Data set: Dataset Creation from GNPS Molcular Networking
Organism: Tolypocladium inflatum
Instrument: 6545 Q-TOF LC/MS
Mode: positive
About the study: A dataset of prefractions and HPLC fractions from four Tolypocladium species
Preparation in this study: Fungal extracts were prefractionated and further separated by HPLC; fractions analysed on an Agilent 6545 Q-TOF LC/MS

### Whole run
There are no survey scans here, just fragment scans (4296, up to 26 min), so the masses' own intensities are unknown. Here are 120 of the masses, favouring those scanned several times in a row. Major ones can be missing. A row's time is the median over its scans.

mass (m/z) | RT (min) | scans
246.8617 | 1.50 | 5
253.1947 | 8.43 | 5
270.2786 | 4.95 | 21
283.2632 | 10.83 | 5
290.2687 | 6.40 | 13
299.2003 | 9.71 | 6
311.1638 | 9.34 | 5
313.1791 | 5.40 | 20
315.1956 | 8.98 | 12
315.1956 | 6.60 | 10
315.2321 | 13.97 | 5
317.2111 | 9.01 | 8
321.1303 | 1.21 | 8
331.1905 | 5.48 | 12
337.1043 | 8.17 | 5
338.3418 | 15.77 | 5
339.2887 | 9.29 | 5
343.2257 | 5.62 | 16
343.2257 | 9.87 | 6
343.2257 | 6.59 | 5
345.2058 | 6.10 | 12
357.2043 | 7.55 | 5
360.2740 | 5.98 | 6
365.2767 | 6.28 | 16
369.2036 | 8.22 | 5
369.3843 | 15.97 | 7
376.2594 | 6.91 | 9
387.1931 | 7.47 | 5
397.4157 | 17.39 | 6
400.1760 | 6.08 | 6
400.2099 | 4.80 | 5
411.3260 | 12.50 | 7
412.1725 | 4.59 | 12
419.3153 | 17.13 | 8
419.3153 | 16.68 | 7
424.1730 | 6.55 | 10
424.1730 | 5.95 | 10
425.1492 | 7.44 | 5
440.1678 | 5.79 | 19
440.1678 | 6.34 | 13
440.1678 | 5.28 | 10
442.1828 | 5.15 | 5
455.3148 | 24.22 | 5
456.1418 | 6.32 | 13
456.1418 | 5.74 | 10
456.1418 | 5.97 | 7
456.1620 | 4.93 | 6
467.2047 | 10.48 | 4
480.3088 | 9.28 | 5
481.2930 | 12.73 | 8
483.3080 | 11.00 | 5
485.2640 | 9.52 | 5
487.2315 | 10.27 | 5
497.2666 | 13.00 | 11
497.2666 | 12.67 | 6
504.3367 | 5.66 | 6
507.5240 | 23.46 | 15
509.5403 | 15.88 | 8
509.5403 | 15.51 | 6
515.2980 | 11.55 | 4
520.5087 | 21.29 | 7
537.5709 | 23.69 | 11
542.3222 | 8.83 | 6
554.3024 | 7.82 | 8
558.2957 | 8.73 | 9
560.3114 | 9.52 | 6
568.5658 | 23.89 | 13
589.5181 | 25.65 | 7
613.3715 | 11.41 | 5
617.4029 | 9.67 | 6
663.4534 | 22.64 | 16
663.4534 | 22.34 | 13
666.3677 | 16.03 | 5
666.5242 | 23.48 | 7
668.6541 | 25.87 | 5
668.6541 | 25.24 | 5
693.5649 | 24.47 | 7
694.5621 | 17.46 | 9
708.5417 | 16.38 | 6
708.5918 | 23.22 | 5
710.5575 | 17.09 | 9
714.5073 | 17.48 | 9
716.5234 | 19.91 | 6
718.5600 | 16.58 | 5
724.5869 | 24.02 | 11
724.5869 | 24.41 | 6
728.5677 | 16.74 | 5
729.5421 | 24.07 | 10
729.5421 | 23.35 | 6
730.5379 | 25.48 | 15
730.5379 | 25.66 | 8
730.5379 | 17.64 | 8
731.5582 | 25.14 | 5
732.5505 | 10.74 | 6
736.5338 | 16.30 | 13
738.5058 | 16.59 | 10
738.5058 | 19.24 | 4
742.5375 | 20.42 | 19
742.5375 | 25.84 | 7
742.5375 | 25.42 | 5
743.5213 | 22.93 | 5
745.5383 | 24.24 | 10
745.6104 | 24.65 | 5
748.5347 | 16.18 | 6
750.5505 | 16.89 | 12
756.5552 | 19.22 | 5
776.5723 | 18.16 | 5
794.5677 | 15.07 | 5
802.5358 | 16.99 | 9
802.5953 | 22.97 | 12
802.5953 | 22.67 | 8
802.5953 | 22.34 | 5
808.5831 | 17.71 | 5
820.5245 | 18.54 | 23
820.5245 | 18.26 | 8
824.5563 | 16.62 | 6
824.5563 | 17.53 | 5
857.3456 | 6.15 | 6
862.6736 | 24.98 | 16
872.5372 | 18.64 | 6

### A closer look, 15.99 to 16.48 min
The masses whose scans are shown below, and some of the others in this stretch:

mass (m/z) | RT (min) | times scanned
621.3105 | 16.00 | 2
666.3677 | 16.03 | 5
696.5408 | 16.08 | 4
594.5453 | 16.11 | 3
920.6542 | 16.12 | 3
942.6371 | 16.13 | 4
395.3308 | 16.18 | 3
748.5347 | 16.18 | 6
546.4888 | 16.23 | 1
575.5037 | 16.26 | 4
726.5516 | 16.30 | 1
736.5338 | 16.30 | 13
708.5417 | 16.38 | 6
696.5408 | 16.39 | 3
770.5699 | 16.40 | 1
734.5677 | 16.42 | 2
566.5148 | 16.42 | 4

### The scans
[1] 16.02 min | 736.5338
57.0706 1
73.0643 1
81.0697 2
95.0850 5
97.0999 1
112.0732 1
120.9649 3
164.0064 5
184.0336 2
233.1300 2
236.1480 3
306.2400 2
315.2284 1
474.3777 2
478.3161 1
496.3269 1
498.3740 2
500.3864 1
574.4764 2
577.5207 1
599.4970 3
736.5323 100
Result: Low-mass fragments fit 95.0850 C7H11+, 81.0697 C6H9+. No formula scored well. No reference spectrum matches.

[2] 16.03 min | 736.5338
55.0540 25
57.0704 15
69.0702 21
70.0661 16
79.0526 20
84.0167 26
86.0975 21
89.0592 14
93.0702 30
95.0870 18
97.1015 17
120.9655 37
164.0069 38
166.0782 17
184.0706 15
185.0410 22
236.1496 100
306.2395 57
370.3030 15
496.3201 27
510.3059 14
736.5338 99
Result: Low-mass fragments fit 97.1015 C7H13+, 93.0702 C7H9+, 89.0592 C4H9O2+, 69.0702 C5H9+, 57.0704 C4H9+, 55.0540 C4H7+. No formula scored well. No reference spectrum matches.

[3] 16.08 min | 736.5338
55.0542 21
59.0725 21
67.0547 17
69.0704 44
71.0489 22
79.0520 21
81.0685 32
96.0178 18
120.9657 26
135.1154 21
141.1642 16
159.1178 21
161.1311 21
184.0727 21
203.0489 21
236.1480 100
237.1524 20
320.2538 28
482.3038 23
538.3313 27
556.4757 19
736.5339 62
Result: Low-mass fragments fit 141.1642 C10H21+, 71.0489 C4H7O+, 69.0704 C5H9+, 67.0547 C5H7+, 55.0542 C4H7+. No formula scored well. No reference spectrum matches.

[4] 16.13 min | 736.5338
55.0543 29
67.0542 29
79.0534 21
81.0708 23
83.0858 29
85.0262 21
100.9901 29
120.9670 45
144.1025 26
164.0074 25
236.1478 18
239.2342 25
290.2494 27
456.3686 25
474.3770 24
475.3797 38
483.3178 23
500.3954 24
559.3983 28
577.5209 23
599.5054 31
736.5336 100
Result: Best ion formula, uncertain: C40H75NNaO9+. A better scan would help confirm this. Confidence 0.73.
Annotated peaks: 55.0543 C4H7+ | 67.0542 C5H7+ | 79.0534 C6H7+ | 81.0708 C6H9+ | 83.0858 C6H11+ | 85.0262 C2H6NaO2+ | 144.1025 C7H14NO2+ | 164.0074 C6H5NaO4+• | 456.3686 C26H50NO5+ | 475.3797 C30H51O4+ | 500.3954 C28H54NO6+ | 559.3983 C32H56NaO6+ | 577.5209 C37H69O4+ | 599.5054 C39H67O4+ | 736.5336 C40H75NNaO9+ precursor

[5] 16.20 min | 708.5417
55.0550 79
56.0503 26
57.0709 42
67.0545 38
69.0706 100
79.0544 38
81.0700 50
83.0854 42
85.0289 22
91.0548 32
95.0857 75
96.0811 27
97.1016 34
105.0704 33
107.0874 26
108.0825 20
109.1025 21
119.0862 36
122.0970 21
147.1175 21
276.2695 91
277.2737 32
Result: Best ion formula, uncertain: C41H74NO8+. Confidence 0.77.
Annotated peaks: 55.0550 C4H7+ | 56.0503 C3H6N+ | 67.0545 C5H7+ | 69.0706 C5H9+ | 79.0544 C6H7+ | 81.0700 C6H9+ | 83.0854 C6H11+ | 85.0289 C4H5O2+ | 91.0548 C7H7+ | 95.0857 C7H11+ | 96.0811 C6H10N+ | 97.1016 C7H13+ | 105.0704 C8H9+ | 119.0862 C9H11+ | 122.0970 C8H12N+ | 147.1175 C11H15+ | 276.2695 C19H34N+

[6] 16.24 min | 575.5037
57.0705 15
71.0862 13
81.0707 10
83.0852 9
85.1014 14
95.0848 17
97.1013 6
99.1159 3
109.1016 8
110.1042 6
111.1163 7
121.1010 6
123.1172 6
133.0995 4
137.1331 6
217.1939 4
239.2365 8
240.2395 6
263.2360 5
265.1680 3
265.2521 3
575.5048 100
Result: C37H67O4+; most likely C37H68O5 as [M+H-H2O]+. No structure assigned. Confidence 0.89. Likely class: Glycerolipids.
Annotated peaks: 57.0705 C4H9+ | 71.0862 C5H11+ | 81.0707 C6H9+ | 83.0852 C6H11+ | 85.1014 C6H13+ | 95.0848 C7H11+ | 97.1013 C7H13+ | 99.1159 C7H15+ | 109.1016 C8H13+ | 111.1163 C8H15+ | 121.1010 C9H13+ | 123.1172 C9H15+ | 137.1331 C10H17+ | 239.2365 C16H31O+ | 263.2360 C18H31O+ | 265.2521 C18H33O+ | 575.5048 C37H67O4+ precursor

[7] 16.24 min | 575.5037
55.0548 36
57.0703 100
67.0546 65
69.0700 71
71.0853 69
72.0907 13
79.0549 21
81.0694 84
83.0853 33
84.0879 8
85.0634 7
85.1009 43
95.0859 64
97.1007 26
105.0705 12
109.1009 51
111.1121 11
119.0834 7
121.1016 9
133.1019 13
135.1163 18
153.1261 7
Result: C37H67O4+; most likely C37H68O5 as [M+H-H2O]+. No structure assigned. Confidence 0.91.
Annotated peaks: 55.0548 C4H7+ | 57.0703 C4H9+ | 67.0546 C5H7+ | 69.0700 C5H9+ | 71.0853 C5H11+ | 79.0549 C6H7+ | 81.0694 C6H9+ | 83.0853 C6H11+ | 85.1009 C6H13+ | 95.0859 C7H11+ | 97.1007 C7H13+ | 105.0705 C8H9+ | 109.1009 C8H13+ | 121.1016 C9H13+ | 133.1019 C10H13+ | 135.1163 C10H15+

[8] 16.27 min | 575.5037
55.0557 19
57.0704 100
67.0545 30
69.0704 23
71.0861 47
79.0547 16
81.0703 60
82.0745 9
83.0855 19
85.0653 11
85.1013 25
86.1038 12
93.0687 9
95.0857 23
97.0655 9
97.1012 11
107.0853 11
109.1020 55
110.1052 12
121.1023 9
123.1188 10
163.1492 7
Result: C37H67O4+; most likely C37H68O5 as [M+H-H2O]+. No structure assigned. Confidence 0.91. Likely class: Glycerolipids.
Annotated peaks: 57.0704 C4H9+ | 67.0545 C5H7+ | 69.0704 C5H9+ | 71.0861 C5H11+ | 79.0547 C6H7+ | 81.0703 C6H9+ | 83.0855 C6H11+ | 85.0653 C5H9O+ | 85.1013 C6H13+ | 95.0857 C7H11+ | 97.0655 C6H9O+ | 97.1012 C7H13+ | 107.0853 C8H11+ | 109.1020 C8H13+

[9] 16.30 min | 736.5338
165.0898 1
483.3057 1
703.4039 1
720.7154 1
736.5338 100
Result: Best ion formula, uncertain: C40H75NNaO9+. A better scan would help confirm this.

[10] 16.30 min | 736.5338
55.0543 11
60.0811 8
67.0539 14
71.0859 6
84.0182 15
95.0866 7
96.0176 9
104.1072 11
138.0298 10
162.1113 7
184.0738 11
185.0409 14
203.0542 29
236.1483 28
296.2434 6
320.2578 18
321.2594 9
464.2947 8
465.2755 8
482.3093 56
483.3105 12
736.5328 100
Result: Tentatively the lipid HexCer 34:2;O3 (C40H75NO9, [M+Na]+). Confidence 0.59.
Annotated peaks: 55.0543 C4H7+ | 60.0811 C3H10N+ | 67.0539 C5H7+ | 71.0859 C5H11+ | 104.1072 C5H14NO+ | 203.0542 C8H11O6+ | 236.1483 C10H22NO5+ | 320.2578 C20H34NO2+ | 482.3093 C24H45NNaO7+ | 736.5328 C40H75NNaO9+ precursor

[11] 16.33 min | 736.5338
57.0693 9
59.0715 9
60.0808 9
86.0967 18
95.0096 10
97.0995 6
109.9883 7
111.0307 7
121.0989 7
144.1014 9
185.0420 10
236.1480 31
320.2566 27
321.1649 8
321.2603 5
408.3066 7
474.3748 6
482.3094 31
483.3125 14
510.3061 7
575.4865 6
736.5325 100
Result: Tentatively the lipid HexCer 34:2;O3 (C40H75NO9, [M+Na]+). A better scan would help confirm this. Confidence 0.54.
Annotated peaks: 57.0693 C4H9+ | 60.0808 C3H10N+ | 86.0967 C5H12N+ | 95.0096 C3H4NaO2+ | 109.9883 C4NO3+ | 111.0307 C5H5NO2+• | 144.1014 C7H14NO2+ | 185.0420 C6H10NaO5+ | 320.2566 C18H35NNaO2+ | 482.3094 C24H45NNaO7+ | 575.4865 C33H67O7+ | 736.5325 C40H75NNaO9+ precursor

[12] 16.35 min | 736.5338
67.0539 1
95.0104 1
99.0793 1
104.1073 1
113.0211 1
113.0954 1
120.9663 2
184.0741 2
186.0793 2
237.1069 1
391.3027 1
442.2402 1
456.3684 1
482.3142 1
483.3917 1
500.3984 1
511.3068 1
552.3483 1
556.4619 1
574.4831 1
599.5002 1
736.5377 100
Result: Low-mass fragments fit 104.1073 C5H14NO+, 67.0539 C5H7+. Often a marker: 104.1073 (choline); isomers are possible. No formula scored well. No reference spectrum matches.

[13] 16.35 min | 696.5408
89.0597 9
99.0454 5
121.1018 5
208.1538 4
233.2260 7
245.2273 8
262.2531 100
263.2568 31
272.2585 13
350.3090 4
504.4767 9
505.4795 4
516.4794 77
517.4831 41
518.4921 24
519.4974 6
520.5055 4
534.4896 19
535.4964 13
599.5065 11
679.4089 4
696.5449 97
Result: C40H74NO8+; most likely C40H73NO8 as [M+H]+. No structure assigned. Confidence 0.95. Likely class: Sphingolipids.
Annotated peaks: 121.1018 C9H13+ | 208.1538 C9H22NO4+ | 233.2260 C17H29+ | 245.2273 C18H29+ | 262.2531 C18H32N+ | 272.2585 C16H34NO2+ | 504.4767 C33H62NO2+ | 517.4831 C31H65O5+ | 518.4921 C34H64NO2+ | 534.4896 C34H64NO3+ | 696.5449 C40H74NO8+ precursor

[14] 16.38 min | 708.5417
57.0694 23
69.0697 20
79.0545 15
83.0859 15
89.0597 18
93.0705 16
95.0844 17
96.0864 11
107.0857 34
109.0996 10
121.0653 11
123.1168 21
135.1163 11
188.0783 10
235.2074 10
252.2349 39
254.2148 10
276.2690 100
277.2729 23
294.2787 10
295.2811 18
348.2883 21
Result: Best ion formula, uncertain: C41H74NO8+. Confidence 0.90.
Annotated peaks: 57.0694 C4H9+ | 69.0697 C5H9+ | 79.0545 C6H7+ | 83.0859 C6H11+ | 93.0705 C7H9+ | 107.0857 C8H11+ | 121.0653 C8H9O+ | 123.1168 C9H15+ | 135.1163 C10H15+ | 276.2690 C19H34N+ | 294.2787 C19H36NO+

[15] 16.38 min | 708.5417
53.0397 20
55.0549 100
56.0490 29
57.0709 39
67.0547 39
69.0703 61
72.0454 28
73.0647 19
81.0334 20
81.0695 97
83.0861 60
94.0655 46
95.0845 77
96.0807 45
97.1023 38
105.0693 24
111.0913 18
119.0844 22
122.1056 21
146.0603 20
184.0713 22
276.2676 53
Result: Best ion formula, uncertain: C41H74NO8+. Confidence 0.77.
Annotated peaks: 55.0549 C4H7+ | 56.0490 C3H6N+ | 67.0547 C5H7+ | 69.0703 C5H9+ | 73.0647 C4H9O+ | 81.0334 C5H5O+ | 81.0695 C6H9+ | 83.0861 C6H11+ | 94.0655 C6H8N+ | 95.0845 C7H11+ | 96.0807 C6H10N+ | 105.0693 C8H9+ | 146.0603 C9H8NO+ | 276.2676 C19H34N+

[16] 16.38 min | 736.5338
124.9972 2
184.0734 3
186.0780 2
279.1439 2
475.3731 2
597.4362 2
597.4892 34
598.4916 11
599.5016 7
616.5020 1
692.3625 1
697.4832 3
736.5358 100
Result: Tentatively the lipid HexCer 34:2;O3 (C40H75NO9, [M+Na]+). A better scan would help confirm this. Confidence 0.54.
Annotated peaks: 279.1439 C12H23O7+ | 597.4362 C34H61O8+ | 597.4892 C39H65O4+ | 736.5358 C40H75NNaO9+ precursor

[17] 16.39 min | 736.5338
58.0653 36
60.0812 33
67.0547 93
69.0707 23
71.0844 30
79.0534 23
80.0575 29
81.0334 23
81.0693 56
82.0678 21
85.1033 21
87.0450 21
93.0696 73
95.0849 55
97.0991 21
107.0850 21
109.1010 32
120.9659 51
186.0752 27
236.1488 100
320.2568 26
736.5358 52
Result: Tentatively the lipid HexCer 34:2;O3 (C40H75NO9, [M+Na]+). A better scan would help confirm this. Confidence 0.54.
Annotated peaks: 58.0653 C3H8N+ | 60.0812 C3H10N+ | 67.0547 C5H7+ | 69.0707 C5H9+ | 79.0534 C6H7+ | 81.0334 C5H5O+ | 81.0693 C6H9+ | 87.0450 C4H7O2+ | 93.0696 C7H9+ | 95.0849 C7H11+ | 107.0850 C8H11+ | 109.1010 C8H13+ | 186.0752 C8H12NO4+ | 236.1488 C10H22NO5+ | 320.2568 C18H35NNaO2+ | 736.5358 C40H75NNaO9+ precursor

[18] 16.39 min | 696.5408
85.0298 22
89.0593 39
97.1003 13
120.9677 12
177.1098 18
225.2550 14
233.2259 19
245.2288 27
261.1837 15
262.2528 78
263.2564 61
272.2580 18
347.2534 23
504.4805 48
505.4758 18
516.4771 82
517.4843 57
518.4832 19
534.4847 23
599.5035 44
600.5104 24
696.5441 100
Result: C40H74NO8+; most likely C40H73NO8 as [M+H]+. No structure assigned. Confidence 0.94. Likely class: Sphingolipids.
Annotated peaks: 97.1003 C7H13+ | 233.2259 C17H29+ | 262.2528 C18H32N+ | 272.2580 C16H34NO2+ | 505.4758 C37H61+ | 516.4771 C34H62NO2+ | 517.4843 C31H65O5+ | 599.5035 C39H67O4+ | 600.5104 C39H68O4+• | 696.5441 C40H74NO8+ precursor

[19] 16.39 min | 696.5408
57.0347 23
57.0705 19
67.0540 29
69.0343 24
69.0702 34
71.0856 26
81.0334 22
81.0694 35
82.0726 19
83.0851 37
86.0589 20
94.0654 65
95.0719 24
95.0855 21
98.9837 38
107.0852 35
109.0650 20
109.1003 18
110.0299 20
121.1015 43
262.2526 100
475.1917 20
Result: Best ion formula, uncertain: C40H74NO8+. Confidence 0.75. Likely class: Sphingolipids.
Annotated peaks: 57.0705 C4H9+ | 67.0540 C5H7+ | 69.0343 C4H5O+ | 69.0702 C5H9+ | 71.0856 C5H11+ | 81.0334 C5H5O+ | 81.0694 C6H9+ | 83.0851 C6H11+ | 94.0654 C6H8N+ | 95.0855 C7H11+ | 107.0852 C8H11+ | 109.0650 C7H9O+ | 109.1003 C8H13+ | 121.1015 C9H13+ | 262.2526 C18H32N+

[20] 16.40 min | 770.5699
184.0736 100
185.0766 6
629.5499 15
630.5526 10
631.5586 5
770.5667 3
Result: Ion formula C43H81NO8P+; adduct and structure open. Confidence 1.00. Likely class: Glycerophospholipids.
Annotated peaks: 184.0736 C5H15NO4P+ | 629.5499 C41H73O4+ | 770.5667 C43H81NO8P+ precursor

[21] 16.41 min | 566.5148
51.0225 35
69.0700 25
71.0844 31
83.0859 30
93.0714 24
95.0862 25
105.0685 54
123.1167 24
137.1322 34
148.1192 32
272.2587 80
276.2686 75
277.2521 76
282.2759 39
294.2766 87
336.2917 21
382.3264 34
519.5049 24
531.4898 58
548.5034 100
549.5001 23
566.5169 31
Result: Probably Cer 35:2;O3, C35H67NO4, as [M+H]+. Confidence 0.73.
Annotated peaks: 51.0225 C4H3+ | 69.0700 C5H9+ | 83.0859 C6H11+ | 95.0862 C7H11+ | 123.1167 C9H15+ | 137.1322 C10H17+ | 272.2587 C16H34NO2+ | 276.2686 C19H34N+ | 277.2521 C19H33O+ | 548.5034 C35H66NO3+ (H2O lost) | 566.5169 C35H68NO4+ precursor

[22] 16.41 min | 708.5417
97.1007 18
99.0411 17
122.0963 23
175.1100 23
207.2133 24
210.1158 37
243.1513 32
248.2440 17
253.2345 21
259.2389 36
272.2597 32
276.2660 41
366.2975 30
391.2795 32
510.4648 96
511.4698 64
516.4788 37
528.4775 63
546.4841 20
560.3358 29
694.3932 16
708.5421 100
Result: Best ion formula, uncertain: C41H74NO8+. A better scan would help confirm this.

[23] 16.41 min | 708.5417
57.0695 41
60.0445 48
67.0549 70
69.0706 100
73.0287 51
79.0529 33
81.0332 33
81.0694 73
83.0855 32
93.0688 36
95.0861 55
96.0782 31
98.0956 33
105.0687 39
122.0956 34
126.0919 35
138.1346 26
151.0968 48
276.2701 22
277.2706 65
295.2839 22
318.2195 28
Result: Best ion formula, uncertain: C41H74NO8+. Confidence 0.63.
Annotated peaks: 57.0695 C4H9+ | 67.0549 C5H7+ | 69.0706 C5H9+ | 73.0287 C3H5O2+ | 81.0332 C5H5O+ | 81.0694 C6H9+ | 83.0855 C6H11+ | 95.0861 C7H11+ | 151.0968 C6H15O4+ | 318.2195 C20H30O3+•

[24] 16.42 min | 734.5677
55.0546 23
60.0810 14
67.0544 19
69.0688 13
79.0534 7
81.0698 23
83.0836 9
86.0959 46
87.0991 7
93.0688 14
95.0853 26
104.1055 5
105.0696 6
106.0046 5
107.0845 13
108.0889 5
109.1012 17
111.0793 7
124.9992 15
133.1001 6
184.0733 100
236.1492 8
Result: [M+H]+ of PC 32:0, C40H80NO8P (rule-based lipid annotation).
Annotated peaks: 55.0546 C4H7+ | 60.0810 C3H10N+ | 67.0544 C5H7+ | 79.0534 C6H7+ | 81.0698 C6H9+ | 86.0959 C5H12N+ | 95.0853 C7H11+ | 105.0696 C8H9+ | 109.1012 C8H13+ | 124.9992 C2H6O4P+ | 184.0733 C5H15NO4P+ | 236.1492 C10H22NO5+

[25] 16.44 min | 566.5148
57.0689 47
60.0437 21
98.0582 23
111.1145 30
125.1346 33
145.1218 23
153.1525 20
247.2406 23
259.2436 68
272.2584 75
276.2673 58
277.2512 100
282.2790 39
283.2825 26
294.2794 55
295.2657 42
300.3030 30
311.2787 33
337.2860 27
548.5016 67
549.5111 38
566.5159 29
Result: Ion formula C35H68NO4+; adduct and structure open.

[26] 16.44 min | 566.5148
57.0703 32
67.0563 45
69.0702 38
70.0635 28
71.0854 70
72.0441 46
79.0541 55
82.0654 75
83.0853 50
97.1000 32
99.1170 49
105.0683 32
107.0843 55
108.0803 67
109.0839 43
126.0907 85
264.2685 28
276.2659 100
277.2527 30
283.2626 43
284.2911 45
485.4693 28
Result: Best ion formula, uncertain: C35H68NO4+. A better scan would help confirm this. Confidence 0.89.
Annotated peaks: 57.0703 C4H9+ | 69.0702 C5H9+ | 71.0854 C5H11+ | 72.0441 C3H6NO+ | 79.0541 C6H7+ | 82.0654 C5H8N+ | 83.0853 C6H11+ | 99.1170 C7H15+ | 108.0803 C7H10N+ | 126.0907 C7H12NO+ | 264.2685 C18H34N+ | 277.2527 C19H33O+ | 283.2626 C18H35O2+

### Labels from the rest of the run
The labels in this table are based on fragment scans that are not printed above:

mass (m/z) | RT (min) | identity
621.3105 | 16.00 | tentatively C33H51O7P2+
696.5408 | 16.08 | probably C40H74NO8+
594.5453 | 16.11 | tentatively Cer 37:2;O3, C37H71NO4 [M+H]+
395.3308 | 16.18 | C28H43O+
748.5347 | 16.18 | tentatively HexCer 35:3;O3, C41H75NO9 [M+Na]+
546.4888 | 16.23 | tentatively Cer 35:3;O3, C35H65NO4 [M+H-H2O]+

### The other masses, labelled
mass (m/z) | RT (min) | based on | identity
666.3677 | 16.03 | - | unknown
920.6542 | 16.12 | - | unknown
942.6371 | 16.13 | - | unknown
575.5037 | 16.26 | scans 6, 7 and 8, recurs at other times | probably C37H68O5 [M+H-H2O]+ (perhaps background, or a peak's tail)
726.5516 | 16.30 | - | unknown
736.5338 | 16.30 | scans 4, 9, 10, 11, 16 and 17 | tentatively HexCer 34:2;O3, C40H75NO9 [M+Na]+
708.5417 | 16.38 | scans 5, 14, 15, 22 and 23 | tentatively C41H74NO8+
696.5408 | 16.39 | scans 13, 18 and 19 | probably C40H73NO8 [M+H]+
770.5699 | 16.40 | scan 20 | C43H81NO8P+
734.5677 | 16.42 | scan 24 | PC 32:0, C40H80NO8P [M+H]+
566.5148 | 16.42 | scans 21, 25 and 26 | likely Cer 35:2;O3, C35H67NO4 [M+H]+